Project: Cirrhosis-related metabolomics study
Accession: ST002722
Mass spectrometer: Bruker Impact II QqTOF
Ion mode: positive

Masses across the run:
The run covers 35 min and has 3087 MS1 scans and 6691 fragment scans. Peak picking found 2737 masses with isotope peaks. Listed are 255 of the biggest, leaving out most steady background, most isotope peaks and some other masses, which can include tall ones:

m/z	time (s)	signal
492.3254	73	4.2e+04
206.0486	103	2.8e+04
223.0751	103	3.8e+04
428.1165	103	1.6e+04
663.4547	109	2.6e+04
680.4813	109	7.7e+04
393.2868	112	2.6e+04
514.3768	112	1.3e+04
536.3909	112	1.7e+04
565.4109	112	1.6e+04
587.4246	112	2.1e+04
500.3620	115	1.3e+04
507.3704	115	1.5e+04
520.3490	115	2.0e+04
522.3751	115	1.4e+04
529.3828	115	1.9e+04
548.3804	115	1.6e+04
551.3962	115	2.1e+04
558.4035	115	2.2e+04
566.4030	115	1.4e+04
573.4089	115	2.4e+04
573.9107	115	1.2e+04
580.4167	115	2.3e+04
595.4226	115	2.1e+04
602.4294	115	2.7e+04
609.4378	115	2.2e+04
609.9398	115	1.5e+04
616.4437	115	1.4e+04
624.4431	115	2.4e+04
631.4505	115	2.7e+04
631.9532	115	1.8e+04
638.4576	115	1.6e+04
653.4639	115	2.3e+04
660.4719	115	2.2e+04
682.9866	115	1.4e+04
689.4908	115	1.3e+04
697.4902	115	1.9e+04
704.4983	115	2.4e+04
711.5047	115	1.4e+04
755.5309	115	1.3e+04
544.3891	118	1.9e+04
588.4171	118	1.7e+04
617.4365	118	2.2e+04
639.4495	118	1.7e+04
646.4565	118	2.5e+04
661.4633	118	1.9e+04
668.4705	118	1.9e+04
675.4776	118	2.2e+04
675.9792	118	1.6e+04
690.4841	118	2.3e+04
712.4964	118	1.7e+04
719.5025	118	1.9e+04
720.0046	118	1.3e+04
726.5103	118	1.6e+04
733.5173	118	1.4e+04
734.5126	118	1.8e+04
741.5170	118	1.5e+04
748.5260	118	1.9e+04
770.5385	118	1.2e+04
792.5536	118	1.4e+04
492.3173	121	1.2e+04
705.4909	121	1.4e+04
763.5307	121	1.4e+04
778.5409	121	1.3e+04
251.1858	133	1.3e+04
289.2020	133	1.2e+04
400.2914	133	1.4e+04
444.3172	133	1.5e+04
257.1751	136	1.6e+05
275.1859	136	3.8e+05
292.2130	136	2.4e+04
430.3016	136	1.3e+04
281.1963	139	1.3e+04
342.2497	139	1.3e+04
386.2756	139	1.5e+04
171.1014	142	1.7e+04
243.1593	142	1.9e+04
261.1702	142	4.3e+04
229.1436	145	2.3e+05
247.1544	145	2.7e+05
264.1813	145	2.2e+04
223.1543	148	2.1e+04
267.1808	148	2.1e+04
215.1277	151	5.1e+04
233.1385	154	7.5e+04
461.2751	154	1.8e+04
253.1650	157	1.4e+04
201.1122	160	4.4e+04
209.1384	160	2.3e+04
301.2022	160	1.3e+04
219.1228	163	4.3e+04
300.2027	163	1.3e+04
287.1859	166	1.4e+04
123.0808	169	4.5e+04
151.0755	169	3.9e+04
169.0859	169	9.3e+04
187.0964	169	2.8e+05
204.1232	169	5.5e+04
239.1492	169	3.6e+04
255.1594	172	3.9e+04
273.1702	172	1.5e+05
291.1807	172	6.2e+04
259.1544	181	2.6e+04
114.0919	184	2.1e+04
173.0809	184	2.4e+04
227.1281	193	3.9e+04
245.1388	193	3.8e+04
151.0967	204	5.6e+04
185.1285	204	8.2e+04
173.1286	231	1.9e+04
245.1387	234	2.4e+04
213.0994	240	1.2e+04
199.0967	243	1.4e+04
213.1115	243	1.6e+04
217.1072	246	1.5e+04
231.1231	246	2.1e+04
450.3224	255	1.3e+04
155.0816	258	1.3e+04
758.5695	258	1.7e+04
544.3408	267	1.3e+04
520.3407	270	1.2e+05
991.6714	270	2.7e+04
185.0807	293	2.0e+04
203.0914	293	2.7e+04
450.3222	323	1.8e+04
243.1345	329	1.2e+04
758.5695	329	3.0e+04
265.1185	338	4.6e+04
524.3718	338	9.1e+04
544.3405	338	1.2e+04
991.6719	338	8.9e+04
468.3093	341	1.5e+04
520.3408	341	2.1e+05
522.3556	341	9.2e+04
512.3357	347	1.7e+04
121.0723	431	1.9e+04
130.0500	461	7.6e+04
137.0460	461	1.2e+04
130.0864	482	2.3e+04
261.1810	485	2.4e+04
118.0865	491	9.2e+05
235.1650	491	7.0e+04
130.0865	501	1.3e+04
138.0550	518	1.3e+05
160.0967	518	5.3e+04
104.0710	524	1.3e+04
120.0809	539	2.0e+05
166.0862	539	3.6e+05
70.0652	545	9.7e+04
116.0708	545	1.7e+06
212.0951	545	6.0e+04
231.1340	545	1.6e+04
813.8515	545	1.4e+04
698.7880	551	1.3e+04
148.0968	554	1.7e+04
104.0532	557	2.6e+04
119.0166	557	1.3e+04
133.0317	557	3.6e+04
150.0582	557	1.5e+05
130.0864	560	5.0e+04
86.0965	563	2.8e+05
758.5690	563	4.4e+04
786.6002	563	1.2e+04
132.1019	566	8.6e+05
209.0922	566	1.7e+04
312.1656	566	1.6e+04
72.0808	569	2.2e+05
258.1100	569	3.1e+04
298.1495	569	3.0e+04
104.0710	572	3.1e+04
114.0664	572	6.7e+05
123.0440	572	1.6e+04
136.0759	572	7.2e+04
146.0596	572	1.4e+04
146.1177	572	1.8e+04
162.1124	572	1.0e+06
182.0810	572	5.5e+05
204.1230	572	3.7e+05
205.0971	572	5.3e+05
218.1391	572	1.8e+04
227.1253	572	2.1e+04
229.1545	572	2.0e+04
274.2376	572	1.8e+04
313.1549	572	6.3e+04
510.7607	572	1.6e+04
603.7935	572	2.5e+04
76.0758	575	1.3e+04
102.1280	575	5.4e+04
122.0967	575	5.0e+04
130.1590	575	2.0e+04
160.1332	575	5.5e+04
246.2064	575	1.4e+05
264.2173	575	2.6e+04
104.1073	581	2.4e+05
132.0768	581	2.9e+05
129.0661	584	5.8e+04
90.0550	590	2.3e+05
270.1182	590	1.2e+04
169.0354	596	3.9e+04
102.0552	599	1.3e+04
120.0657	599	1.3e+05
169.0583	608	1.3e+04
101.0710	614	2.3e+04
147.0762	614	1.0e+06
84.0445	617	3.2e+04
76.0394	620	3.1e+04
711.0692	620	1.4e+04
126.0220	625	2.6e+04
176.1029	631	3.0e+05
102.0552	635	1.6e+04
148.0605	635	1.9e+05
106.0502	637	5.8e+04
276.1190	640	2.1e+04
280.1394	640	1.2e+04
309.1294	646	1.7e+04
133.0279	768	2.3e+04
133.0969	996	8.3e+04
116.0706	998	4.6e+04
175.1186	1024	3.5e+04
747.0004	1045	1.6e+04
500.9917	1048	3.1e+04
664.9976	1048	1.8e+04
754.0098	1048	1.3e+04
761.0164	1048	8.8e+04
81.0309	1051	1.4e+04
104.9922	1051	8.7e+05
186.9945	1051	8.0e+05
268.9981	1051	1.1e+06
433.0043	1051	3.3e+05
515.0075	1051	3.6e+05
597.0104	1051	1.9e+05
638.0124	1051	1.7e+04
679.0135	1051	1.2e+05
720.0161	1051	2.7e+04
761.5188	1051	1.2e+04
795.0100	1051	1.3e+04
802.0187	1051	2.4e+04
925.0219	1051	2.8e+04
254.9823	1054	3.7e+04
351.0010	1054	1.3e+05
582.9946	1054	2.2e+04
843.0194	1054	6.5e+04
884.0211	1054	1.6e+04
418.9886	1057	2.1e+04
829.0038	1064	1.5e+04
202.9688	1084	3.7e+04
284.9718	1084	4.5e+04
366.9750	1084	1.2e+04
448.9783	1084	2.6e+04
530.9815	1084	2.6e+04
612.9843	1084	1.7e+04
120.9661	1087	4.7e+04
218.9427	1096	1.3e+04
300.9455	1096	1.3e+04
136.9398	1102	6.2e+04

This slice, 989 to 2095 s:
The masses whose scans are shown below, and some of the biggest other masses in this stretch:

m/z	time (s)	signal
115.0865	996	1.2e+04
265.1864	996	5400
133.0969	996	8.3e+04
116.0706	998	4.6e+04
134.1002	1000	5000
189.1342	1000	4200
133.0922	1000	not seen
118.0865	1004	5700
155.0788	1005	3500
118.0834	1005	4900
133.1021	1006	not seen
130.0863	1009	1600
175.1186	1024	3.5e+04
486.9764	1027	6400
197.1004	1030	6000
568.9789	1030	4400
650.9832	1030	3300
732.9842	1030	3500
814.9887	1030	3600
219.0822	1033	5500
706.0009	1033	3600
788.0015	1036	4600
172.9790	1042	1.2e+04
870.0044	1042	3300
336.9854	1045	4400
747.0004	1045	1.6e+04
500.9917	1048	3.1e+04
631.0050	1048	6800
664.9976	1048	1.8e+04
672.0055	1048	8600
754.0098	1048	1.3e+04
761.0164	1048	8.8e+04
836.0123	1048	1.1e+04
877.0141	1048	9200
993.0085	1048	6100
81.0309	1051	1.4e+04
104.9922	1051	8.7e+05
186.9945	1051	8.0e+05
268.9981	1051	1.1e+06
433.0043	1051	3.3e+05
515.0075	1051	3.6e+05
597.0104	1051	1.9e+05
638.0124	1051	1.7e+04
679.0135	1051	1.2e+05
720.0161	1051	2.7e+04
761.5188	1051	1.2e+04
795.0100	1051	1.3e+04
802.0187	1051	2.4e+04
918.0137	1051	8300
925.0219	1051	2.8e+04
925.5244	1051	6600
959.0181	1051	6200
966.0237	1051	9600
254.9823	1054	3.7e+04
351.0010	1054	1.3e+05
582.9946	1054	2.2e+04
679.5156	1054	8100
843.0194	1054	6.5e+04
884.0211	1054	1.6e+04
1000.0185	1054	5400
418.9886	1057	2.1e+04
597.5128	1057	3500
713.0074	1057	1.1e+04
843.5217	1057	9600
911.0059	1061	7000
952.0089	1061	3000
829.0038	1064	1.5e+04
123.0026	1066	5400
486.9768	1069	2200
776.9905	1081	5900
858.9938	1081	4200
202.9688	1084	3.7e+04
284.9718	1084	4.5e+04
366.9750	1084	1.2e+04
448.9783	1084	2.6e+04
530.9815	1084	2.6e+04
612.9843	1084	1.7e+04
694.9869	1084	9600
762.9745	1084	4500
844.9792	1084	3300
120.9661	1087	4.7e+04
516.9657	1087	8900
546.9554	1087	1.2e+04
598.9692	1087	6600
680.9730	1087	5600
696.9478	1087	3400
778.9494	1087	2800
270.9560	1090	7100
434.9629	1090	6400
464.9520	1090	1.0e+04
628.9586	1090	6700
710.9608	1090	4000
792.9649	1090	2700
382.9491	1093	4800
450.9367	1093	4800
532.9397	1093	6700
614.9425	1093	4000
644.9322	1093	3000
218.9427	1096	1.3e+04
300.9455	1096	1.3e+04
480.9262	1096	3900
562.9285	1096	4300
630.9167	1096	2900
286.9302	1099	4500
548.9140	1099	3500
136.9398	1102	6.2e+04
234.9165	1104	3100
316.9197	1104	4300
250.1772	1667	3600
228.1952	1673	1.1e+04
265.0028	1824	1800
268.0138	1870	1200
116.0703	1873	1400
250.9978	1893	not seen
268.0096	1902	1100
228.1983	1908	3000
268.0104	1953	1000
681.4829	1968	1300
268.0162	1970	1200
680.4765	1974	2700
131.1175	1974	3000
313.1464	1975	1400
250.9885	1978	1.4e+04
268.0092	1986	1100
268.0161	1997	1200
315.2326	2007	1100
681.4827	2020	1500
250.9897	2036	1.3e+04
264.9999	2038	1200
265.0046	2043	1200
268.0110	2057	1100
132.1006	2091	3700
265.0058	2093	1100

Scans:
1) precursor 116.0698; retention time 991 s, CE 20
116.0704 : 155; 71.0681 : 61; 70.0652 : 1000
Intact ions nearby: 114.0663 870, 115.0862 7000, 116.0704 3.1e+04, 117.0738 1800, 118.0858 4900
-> [M+H]+ of C5H9NO2; best candidate, uncertain: Proline, O=C(O)C1CCCN1. Confidence 0.62. Likely class: Carboxylic acids and derivatives.
Possible structures for C5H9NO2 [M+H]+ (probability):
- Proline, O=C(O)C1CCCN1 (0.62)
- not listed (0.38)

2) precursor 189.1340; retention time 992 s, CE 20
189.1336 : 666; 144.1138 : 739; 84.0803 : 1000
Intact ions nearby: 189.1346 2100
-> Composition C7H17N4O2+; not identified further. Confidence 0.95. Likely class: Carboxylic acids and derivatives.

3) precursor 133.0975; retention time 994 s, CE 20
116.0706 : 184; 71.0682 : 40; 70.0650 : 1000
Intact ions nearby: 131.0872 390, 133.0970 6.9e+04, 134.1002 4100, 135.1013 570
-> Comes out with scan 1, and the two masses fit one molecule, C5H9NO2, as [M+H]+ there and [M+NH4]+ here. From this scan alone: Peaks explained: 116.0706 C5H10NO2+, 70.0650 C4H8N+. [M+H]+ of C5H12N2O2, probably Ornithine, NCCCC(N)C(=O)O. Confidence 0.83.
Possible structures for C5H12N2O2 [M+H]+ (probability):
- Ornithine, NCCCC(N)C(=O)O (0.83)
- not listed (0.17)

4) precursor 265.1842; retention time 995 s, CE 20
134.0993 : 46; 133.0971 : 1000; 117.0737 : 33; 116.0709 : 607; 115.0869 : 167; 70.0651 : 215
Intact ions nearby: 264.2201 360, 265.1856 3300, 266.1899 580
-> Comes out with scan 3, and together they fit one molecule, C5H12N2O2, as [M+H]+ there and [2M+H]+ here. Going by this scan only: Possibly a dimer of the ion at 133.0971. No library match. No formula scored well.

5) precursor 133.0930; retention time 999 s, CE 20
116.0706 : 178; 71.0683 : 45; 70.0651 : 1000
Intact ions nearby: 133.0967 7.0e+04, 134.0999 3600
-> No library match. No formula scored well.

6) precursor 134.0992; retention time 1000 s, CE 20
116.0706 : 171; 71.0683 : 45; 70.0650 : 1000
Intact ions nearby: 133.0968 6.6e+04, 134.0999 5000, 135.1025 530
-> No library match. Ranked ion formulas (unconfirmed): C6H16NS+ 0.39.

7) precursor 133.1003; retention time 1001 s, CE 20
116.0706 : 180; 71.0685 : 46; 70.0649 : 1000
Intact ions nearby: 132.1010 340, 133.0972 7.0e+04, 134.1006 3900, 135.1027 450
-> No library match. No formula scored well.

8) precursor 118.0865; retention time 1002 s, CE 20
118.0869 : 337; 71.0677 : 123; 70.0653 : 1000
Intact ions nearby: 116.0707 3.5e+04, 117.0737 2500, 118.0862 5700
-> Composition C5H12NO2+; not identified further. Confidence 0.96.

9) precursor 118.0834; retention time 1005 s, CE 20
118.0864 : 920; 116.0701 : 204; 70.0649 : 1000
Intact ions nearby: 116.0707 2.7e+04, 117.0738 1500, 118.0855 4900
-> Composition C5H12NO2+; not identified further. Confidence 0.91.

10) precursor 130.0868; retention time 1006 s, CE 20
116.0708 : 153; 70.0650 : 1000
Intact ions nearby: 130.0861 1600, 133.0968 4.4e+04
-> Likely formula C6H11NO2 ([M+H]+, ion C6H12NO2+). Confidence 0.92.

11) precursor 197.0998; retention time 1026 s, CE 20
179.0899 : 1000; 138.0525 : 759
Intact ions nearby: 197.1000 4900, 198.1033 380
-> Composition C6H14N4NaO2+; not identified further. A better scan would help confirm this. Confidence 0.97.
Possible structures for C6H14N4O2 [M+Na]+ (probability):
- Arginine, NC(N)=NCCCC(N)C(=O)O (0.11)
- not listed (0.89)

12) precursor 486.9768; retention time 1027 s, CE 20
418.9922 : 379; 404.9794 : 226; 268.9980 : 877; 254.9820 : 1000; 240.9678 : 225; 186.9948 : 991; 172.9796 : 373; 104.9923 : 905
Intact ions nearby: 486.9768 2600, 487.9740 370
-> Reads as salt cluster ion (C10H12O10F3Na6+). Confidence 0.77.

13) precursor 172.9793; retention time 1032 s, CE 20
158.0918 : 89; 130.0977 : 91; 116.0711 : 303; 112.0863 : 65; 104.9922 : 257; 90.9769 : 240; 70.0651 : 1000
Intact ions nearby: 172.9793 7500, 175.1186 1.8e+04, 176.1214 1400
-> Reads as salt cluster ion (C3H4O4Na3+). A better scan would help confirm this. Confidence 0.95.

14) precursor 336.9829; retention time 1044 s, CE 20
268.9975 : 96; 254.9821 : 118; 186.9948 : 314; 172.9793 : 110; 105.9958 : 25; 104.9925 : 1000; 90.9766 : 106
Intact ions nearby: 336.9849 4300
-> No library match. Ranked ion formulas (unconfirmed): C8H10N4O5PS2+ 0.39.

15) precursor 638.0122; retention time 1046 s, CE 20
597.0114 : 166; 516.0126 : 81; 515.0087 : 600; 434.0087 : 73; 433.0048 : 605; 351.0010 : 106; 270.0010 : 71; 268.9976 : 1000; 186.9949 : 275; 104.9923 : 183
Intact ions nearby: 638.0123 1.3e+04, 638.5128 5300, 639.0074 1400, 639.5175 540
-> Reads as multiply charged ion. This ion alone may not settle the call. Confidence 0.90.

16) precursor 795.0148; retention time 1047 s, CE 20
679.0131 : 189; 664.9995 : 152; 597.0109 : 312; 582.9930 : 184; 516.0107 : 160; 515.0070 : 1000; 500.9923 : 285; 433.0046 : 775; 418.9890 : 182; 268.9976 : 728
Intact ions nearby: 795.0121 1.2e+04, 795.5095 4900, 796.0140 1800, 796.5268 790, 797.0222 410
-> Reads as multiply charged ion. This ion alone may not settle the call. Confidence 0.90.

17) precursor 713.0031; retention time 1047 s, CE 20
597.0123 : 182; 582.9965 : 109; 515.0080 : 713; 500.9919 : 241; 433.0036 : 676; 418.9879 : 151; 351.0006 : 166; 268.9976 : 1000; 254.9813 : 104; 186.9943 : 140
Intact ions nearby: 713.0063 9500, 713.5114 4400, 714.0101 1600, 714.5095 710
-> Reads as multiply charged ion. This ion alone may not settle the call. Confidence 0.90.

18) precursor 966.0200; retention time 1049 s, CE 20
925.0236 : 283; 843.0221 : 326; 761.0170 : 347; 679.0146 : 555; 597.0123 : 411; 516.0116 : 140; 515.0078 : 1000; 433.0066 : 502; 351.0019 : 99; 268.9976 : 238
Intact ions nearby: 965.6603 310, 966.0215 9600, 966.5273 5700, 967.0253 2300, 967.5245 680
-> Reads as multiply charged ion. This ion alone may not settle the call. Confidence 0.90.

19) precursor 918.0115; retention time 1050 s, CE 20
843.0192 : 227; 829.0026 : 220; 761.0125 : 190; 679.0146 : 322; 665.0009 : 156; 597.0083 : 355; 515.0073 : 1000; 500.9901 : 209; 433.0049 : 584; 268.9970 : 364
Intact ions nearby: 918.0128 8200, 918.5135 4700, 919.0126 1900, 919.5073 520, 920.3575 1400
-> Reads as multiply charged ion. This ion alone may not settle the call. Confidence 0.90.

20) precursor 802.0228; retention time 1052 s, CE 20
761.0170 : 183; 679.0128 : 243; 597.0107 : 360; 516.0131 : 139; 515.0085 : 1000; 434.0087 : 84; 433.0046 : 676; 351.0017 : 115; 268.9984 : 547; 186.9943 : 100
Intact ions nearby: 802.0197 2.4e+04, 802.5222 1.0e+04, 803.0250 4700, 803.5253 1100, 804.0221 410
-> Reads as multiply charged ion. This ion alone may not settle the call. Confidence 0.90.

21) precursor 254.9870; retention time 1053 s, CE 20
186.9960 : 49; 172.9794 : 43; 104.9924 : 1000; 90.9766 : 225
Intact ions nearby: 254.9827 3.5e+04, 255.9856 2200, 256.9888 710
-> Reads as salt cluster ion (C5H7O6Na4+). Confidence 0.97.

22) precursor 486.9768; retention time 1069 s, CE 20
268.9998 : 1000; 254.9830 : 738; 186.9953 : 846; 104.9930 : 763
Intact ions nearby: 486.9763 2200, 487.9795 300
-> Reads as salt cluster ion (C10H12O10F3Na6+). Confidence 0.77.

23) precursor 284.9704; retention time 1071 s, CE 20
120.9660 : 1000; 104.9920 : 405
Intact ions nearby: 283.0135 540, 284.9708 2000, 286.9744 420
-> Reads as inorganic or metal-containing ion. Confidence 0.80.

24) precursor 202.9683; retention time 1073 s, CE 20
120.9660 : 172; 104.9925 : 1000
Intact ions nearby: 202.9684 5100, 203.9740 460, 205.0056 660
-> Reads as salt cluster ion (C4H6O4Na2K+). Confidence 0.97.

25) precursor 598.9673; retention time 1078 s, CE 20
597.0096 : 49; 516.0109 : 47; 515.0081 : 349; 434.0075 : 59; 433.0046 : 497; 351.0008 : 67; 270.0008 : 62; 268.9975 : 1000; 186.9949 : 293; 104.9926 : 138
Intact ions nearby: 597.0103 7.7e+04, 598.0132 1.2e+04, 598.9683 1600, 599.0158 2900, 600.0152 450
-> Reads as salt cluster ion (C11H19O16PNa7+). Confidence 0.85. The spectrum may be mixed.

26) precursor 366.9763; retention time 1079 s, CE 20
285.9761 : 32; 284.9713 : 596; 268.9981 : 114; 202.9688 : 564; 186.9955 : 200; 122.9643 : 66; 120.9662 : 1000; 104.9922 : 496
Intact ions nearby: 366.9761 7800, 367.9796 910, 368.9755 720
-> Reads as salt cluster ion (C6H12O10PNa4+). Confidence 0.93.

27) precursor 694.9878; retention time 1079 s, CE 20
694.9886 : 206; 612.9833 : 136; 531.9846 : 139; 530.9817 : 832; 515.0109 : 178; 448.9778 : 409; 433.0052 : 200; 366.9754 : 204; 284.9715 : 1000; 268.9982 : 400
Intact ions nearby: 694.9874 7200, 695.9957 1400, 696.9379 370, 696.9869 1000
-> Reads as salt cluster ion (C14H24O18PNa8+). Confidence 0.85.

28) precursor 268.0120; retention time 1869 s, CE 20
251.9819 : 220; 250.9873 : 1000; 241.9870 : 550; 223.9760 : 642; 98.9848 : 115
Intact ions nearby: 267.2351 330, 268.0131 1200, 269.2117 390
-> Reads as inorganic or metal-containing ion. Confidence 0.80.

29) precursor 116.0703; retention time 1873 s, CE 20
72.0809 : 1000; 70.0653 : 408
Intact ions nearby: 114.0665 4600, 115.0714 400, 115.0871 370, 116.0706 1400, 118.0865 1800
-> Likely formula C5H9NO2 ([M+H]+, ion C5H10NO2+). Confidence 0.95.
Possible structures for C5H9NO2 [M+H]+ (probability):
- Proline, O=C(O)C1CCCN1 (0.14)
- 3,5-dimethyl-1,3-oxazolidin-2-one, CC1CN(C)C(=O)O1 (0.05)
- not listed (0.81)

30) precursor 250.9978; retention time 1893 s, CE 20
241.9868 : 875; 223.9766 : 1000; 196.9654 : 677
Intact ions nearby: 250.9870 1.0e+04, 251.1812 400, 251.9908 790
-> Reads as inorganic or metal-containing ion. A better scan would help confirm this. Confidence 0.61.

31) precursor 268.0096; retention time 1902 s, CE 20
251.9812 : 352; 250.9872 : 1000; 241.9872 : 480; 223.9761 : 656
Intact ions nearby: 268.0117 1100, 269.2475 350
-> Reads as inorganic or metal-containing ion. Confidence 0.80.

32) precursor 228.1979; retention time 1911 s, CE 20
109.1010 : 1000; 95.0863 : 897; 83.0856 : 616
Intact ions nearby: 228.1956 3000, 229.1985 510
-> Composition C13H26NO2+; not identified further. A better scan would help confirm this. Confidence 0.98.

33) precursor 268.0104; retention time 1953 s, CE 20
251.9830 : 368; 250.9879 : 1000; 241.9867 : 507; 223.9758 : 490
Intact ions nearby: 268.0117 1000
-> Reads as inorganic or metal-containing ion. Confidence 0.80.

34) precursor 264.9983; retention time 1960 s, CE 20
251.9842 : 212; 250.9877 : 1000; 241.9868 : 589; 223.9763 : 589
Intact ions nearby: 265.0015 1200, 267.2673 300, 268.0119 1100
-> Reads as inorganic or metal-containing ion. Confidence 0.80.

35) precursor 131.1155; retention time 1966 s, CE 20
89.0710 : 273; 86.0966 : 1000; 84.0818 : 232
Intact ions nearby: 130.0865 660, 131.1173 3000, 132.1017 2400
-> Likely formula C6H14N2O ([M+H]+, ion C6H15N2O+). Confidence 0.87. Likely class: Carboxylic acids and derivatives.
Possible structures for C6H14N2O [M+H]+ (probability):
- 2-(ethylamino)butanamide, CCNC(CC)C(N)=O (0.05)
- 2-[ethyl(methyl)amino]propanamide, CCN(C)C(C)C(N)=O (0.05)
- isoleucinamide, CCC(C)C(N)C(N)=O (0.05)
- CC(C)CC(N)C(N)=O (0.05)
- not listed (0.80)

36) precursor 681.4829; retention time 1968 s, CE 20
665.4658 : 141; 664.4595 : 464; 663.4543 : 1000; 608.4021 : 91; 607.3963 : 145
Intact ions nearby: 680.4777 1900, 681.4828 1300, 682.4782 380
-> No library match. Ranked ion formulas (unconfirmed): C41H65N2O6+ 0.22.

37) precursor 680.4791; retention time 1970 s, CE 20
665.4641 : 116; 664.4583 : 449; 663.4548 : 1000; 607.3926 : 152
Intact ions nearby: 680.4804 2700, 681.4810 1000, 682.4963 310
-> Ion formula probably C42H67NO4P+. The call may need more than this one scan. Confidence 0.55.
Possible structures for C42H63O4P [M+NH4]+ (probability):
- Tris(2,4-di-tert-butylphenyl)phosphate, CC(C)(C)c1ccc(OP(=O)(Oc2ccc(C(C)(C)C)cc2C(C)(C)C)Oc2ccc(C(C)(C)C)cc2C(C)(C)C)c(C(C)(C)C)c1 (0.29)
- not listed (0.71)

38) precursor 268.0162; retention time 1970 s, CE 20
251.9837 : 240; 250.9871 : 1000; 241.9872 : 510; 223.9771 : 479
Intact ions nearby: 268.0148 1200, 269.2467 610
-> Reads as inorganic or metal-containing ion. Confidence 0.80.

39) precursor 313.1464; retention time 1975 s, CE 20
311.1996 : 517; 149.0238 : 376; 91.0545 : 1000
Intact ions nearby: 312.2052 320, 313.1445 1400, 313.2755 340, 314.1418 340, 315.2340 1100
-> Fragments: 149.0238 C8H5O3+, 91.0545 C7H7+. Tentatively Benzyl butyl phthalate, CCCCOC(=O)c1ccccc1C(=O)OCc1ccccc1 or a related isomer (C19H20O4, [M+H]+). Confidence 0.58. Likely class: Benzene and substituted derivatives.

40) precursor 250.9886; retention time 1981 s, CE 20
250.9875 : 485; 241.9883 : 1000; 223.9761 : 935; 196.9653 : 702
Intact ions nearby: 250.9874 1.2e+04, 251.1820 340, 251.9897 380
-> Reads as inorganic or metal-containing ion. Confidence 0.80.

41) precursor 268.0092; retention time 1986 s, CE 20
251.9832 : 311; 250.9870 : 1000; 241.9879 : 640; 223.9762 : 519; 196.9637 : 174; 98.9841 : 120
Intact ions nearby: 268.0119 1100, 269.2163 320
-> Reads as inorganic or metal-containing ion. Confidence 0.80.

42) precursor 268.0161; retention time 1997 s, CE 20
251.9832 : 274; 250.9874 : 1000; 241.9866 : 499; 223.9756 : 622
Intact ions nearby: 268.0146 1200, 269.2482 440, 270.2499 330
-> Reads as inorganic or metal-containing ion. Confidence 0.80.

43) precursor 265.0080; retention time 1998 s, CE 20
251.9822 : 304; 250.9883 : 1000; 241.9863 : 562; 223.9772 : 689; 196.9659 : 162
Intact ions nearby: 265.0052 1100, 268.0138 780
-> Reads as inorganic or metal-containing ion. Confidence 0.80.

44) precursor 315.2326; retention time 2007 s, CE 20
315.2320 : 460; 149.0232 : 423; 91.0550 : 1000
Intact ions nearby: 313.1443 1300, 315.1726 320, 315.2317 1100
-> Ion formula probably C21H31O2+. A better scan would help confirm this. Confidence 0.79.

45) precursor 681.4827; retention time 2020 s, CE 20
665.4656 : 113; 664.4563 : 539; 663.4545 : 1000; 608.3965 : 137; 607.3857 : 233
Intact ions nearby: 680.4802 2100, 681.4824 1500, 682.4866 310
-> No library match. Ranked ion formulas (unconfirmed): C41H65N2O6+ 0.12. Precursor loses NH3 to 664.4563.

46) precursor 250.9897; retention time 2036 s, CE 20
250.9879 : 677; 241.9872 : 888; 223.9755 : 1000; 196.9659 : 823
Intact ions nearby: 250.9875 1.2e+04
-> Reads as inorganic or metal-containing ion. Confidence 0.80.

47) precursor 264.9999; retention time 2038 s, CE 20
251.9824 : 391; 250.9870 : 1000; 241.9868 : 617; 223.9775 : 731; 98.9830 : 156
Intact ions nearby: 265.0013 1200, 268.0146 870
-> Reads as inorganic or metal-containing ion. Confidence 0.80.

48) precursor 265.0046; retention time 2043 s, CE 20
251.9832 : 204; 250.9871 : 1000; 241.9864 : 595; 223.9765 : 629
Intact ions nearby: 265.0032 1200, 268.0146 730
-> Reads as inorganic or metal-containing ion. Confidence 0.80.

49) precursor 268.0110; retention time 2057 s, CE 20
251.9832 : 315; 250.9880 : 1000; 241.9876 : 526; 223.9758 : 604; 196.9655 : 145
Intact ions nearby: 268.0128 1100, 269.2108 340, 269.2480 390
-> Reads as inorganic or metal-containing ion. Confidence 0.80.

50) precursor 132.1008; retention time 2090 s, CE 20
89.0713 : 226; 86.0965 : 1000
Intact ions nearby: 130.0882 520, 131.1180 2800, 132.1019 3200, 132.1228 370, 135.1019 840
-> Likely formula C6H13NO2 ([M+H]+, ion C6H14NO2+). Confidence 0.99. Likely class: Carboxylic acids and derivatives.
Possible structures for C6H13NO2 [M+H]+ (probability):
- Leucine, CC(C)CC(N)C(=O)O (0.13)
- Isoleucine, CCC(C)C(N)C(=O)O (0.07)
- not listed (0.80)

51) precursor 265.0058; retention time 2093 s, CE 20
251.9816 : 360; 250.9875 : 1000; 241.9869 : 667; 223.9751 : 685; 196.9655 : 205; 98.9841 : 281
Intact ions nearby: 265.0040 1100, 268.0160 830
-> Reads as inorganic or metal-containing ion. Confidence 0.80.

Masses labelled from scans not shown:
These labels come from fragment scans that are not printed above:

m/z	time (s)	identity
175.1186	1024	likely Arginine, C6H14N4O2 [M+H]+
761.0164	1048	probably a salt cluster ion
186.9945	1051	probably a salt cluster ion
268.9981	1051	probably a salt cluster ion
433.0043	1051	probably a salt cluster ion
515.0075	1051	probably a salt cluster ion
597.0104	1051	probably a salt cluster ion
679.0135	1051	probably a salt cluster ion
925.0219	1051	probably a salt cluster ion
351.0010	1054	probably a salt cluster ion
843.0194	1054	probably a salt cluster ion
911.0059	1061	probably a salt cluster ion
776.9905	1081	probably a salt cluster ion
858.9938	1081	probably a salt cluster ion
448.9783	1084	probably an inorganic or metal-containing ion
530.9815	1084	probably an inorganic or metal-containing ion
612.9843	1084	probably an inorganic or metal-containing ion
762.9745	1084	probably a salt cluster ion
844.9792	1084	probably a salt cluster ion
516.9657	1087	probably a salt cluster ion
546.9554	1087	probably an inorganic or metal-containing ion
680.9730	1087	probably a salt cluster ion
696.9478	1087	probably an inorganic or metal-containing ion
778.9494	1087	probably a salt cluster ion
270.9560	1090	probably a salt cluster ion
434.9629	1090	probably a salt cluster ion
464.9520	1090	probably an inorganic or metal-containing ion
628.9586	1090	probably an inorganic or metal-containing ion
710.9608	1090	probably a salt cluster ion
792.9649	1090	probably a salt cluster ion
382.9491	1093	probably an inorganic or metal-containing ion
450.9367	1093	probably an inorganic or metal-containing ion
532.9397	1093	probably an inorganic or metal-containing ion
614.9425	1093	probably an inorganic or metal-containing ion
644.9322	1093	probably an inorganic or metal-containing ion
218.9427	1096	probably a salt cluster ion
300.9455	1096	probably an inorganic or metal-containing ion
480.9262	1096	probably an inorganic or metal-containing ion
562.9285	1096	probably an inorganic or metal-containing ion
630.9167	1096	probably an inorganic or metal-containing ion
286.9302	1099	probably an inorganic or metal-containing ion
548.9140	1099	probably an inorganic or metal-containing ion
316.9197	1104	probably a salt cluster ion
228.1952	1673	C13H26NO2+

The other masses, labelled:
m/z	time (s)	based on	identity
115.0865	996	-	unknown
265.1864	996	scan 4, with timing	probably [2M+H]+ of the molecule that gives 133.0969 (likely Ornithine)
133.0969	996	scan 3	likely Ornithine, C5H12N2O2 [M+H]+
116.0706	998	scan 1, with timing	tentatively Proline, C5H9NO2 [M+H]+, though it may just be [M+H-NH3]+ of the molecule that gives 133.0969 (likely Ornithine)
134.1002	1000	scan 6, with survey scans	probably an isotope peak of 133.0969
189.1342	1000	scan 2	C7H17N4O2+
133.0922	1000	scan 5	unknown
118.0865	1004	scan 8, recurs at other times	C5H12NO2+ (perhaps background, or a peak's tail)
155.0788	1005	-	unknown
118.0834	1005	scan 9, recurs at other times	C5H12NO2+ (perhaps background, or a peak's tail)
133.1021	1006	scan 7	unknown
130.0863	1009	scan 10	probably C6H11NO2 [M+H]+
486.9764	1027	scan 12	probably a salt cluster ion
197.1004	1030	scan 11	probably C6H14N4NaO2+
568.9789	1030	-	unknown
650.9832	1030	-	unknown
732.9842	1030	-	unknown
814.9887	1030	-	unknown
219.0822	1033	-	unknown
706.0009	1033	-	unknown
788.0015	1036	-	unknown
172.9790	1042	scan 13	probably a salt cluster ion
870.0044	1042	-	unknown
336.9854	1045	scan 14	unknown
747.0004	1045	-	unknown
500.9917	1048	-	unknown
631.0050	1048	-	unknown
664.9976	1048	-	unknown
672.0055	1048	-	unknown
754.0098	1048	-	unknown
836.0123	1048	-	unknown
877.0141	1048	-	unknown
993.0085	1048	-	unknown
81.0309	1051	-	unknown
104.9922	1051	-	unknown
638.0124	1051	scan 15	probably a multiply charged ion
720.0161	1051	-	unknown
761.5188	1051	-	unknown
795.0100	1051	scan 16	probably a multiply charged ion
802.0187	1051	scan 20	probably a multiply charged ion
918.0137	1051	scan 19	probably a multiply charged ion
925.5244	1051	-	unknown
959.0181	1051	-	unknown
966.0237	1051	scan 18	probably a multiply charged ion
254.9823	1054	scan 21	probably a salt cluster ion
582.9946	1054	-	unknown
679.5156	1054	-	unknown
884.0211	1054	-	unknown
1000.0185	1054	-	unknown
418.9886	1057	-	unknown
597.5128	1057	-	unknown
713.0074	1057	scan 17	probably a multiply charged ion
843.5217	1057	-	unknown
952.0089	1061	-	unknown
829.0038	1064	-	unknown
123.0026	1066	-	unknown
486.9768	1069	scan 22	probably a salt cluster ion
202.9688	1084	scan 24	probably a salt cluster ion
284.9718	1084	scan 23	probably an inorganic or metal-containing ion
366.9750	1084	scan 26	probably a salt cluster ion
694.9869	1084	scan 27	probably a salt cluster ion
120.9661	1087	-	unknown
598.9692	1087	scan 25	probably a salt cluster ion
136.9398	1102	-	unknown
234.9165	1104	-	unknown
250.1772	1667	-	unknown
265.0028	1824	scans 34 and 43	probably an inorganic or metal-containing ion
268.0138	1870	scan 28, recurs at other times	probably an inorganic or metal-containing ion (perhaps background, or a peak's tail)
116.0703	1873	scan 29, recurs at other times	probably C5H9NO2 [M+H]+ (perhaps background, or a peak's tail)
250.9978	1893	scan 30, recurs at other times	probably an inorganic or metal-containing ion (not in the survey scan, so doubtful) (perhaps background, or a peak's tail)
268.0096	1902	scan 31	probably an inorganic or metal-containing ion
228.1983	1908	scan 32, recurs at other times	probably C13H26NO2+ (perhaps background, or a peak's tail)
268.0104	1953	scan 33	probably an inorganic or metal-containing ion
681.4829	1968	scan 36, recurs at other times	unknown (perhaps background, or a peak's tail)
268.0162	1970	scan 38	probably an inorganic or metal-containing ion
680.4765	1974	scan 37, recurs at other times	tentatively C42H67NO4P+ (perhaps background, or a peak's tail)
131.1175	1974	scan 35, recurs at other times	probably C6H14N2O [M+H]+ (perhaps background, or a peak's tail)
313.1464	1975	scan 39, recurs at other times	tentatively Benzyl butyl phthalate or an isomer, C19H20O4 [M+H]+, usually a lab contaminant (perhaps background, or a peak's tail)
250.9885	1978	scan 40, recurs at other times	probably an inorganic or metal-containing ion (perhaps background, or a peak's tail)
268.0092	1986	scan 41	probably an inorganic or metal-containing ion
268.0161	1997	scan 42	probably an inorganic or metal-containing ion
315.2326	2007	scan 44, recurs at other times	tentatively C21H31O2+ (perhaps background, or a peak's tail)
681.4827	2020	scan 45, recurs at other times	unknown (perhaps background, or a peak's tail)
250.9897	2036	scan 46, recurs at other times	probably an inorganic or metal-containing ion (perhaps background, or a peak's tail)
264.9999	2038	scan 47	probably an inorganic or metal-containing ion
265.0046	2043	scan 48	probably an inorganic or metal-containing ion
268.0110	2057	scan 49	probably an inorganic or metal-containing ion
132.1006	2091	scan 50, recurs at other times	probably C6H13NO2 [M+H]+ (perhaps background, or a peak's tail)
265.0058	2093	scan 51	probably an inorganic or metal-containing ion

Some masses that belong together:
- At 996 s, 2 masses probably come from one molecule, likely Ornithine (C5H12N2O2): 133.0969 [M+H]+ and 265.1864 [2M+H]+.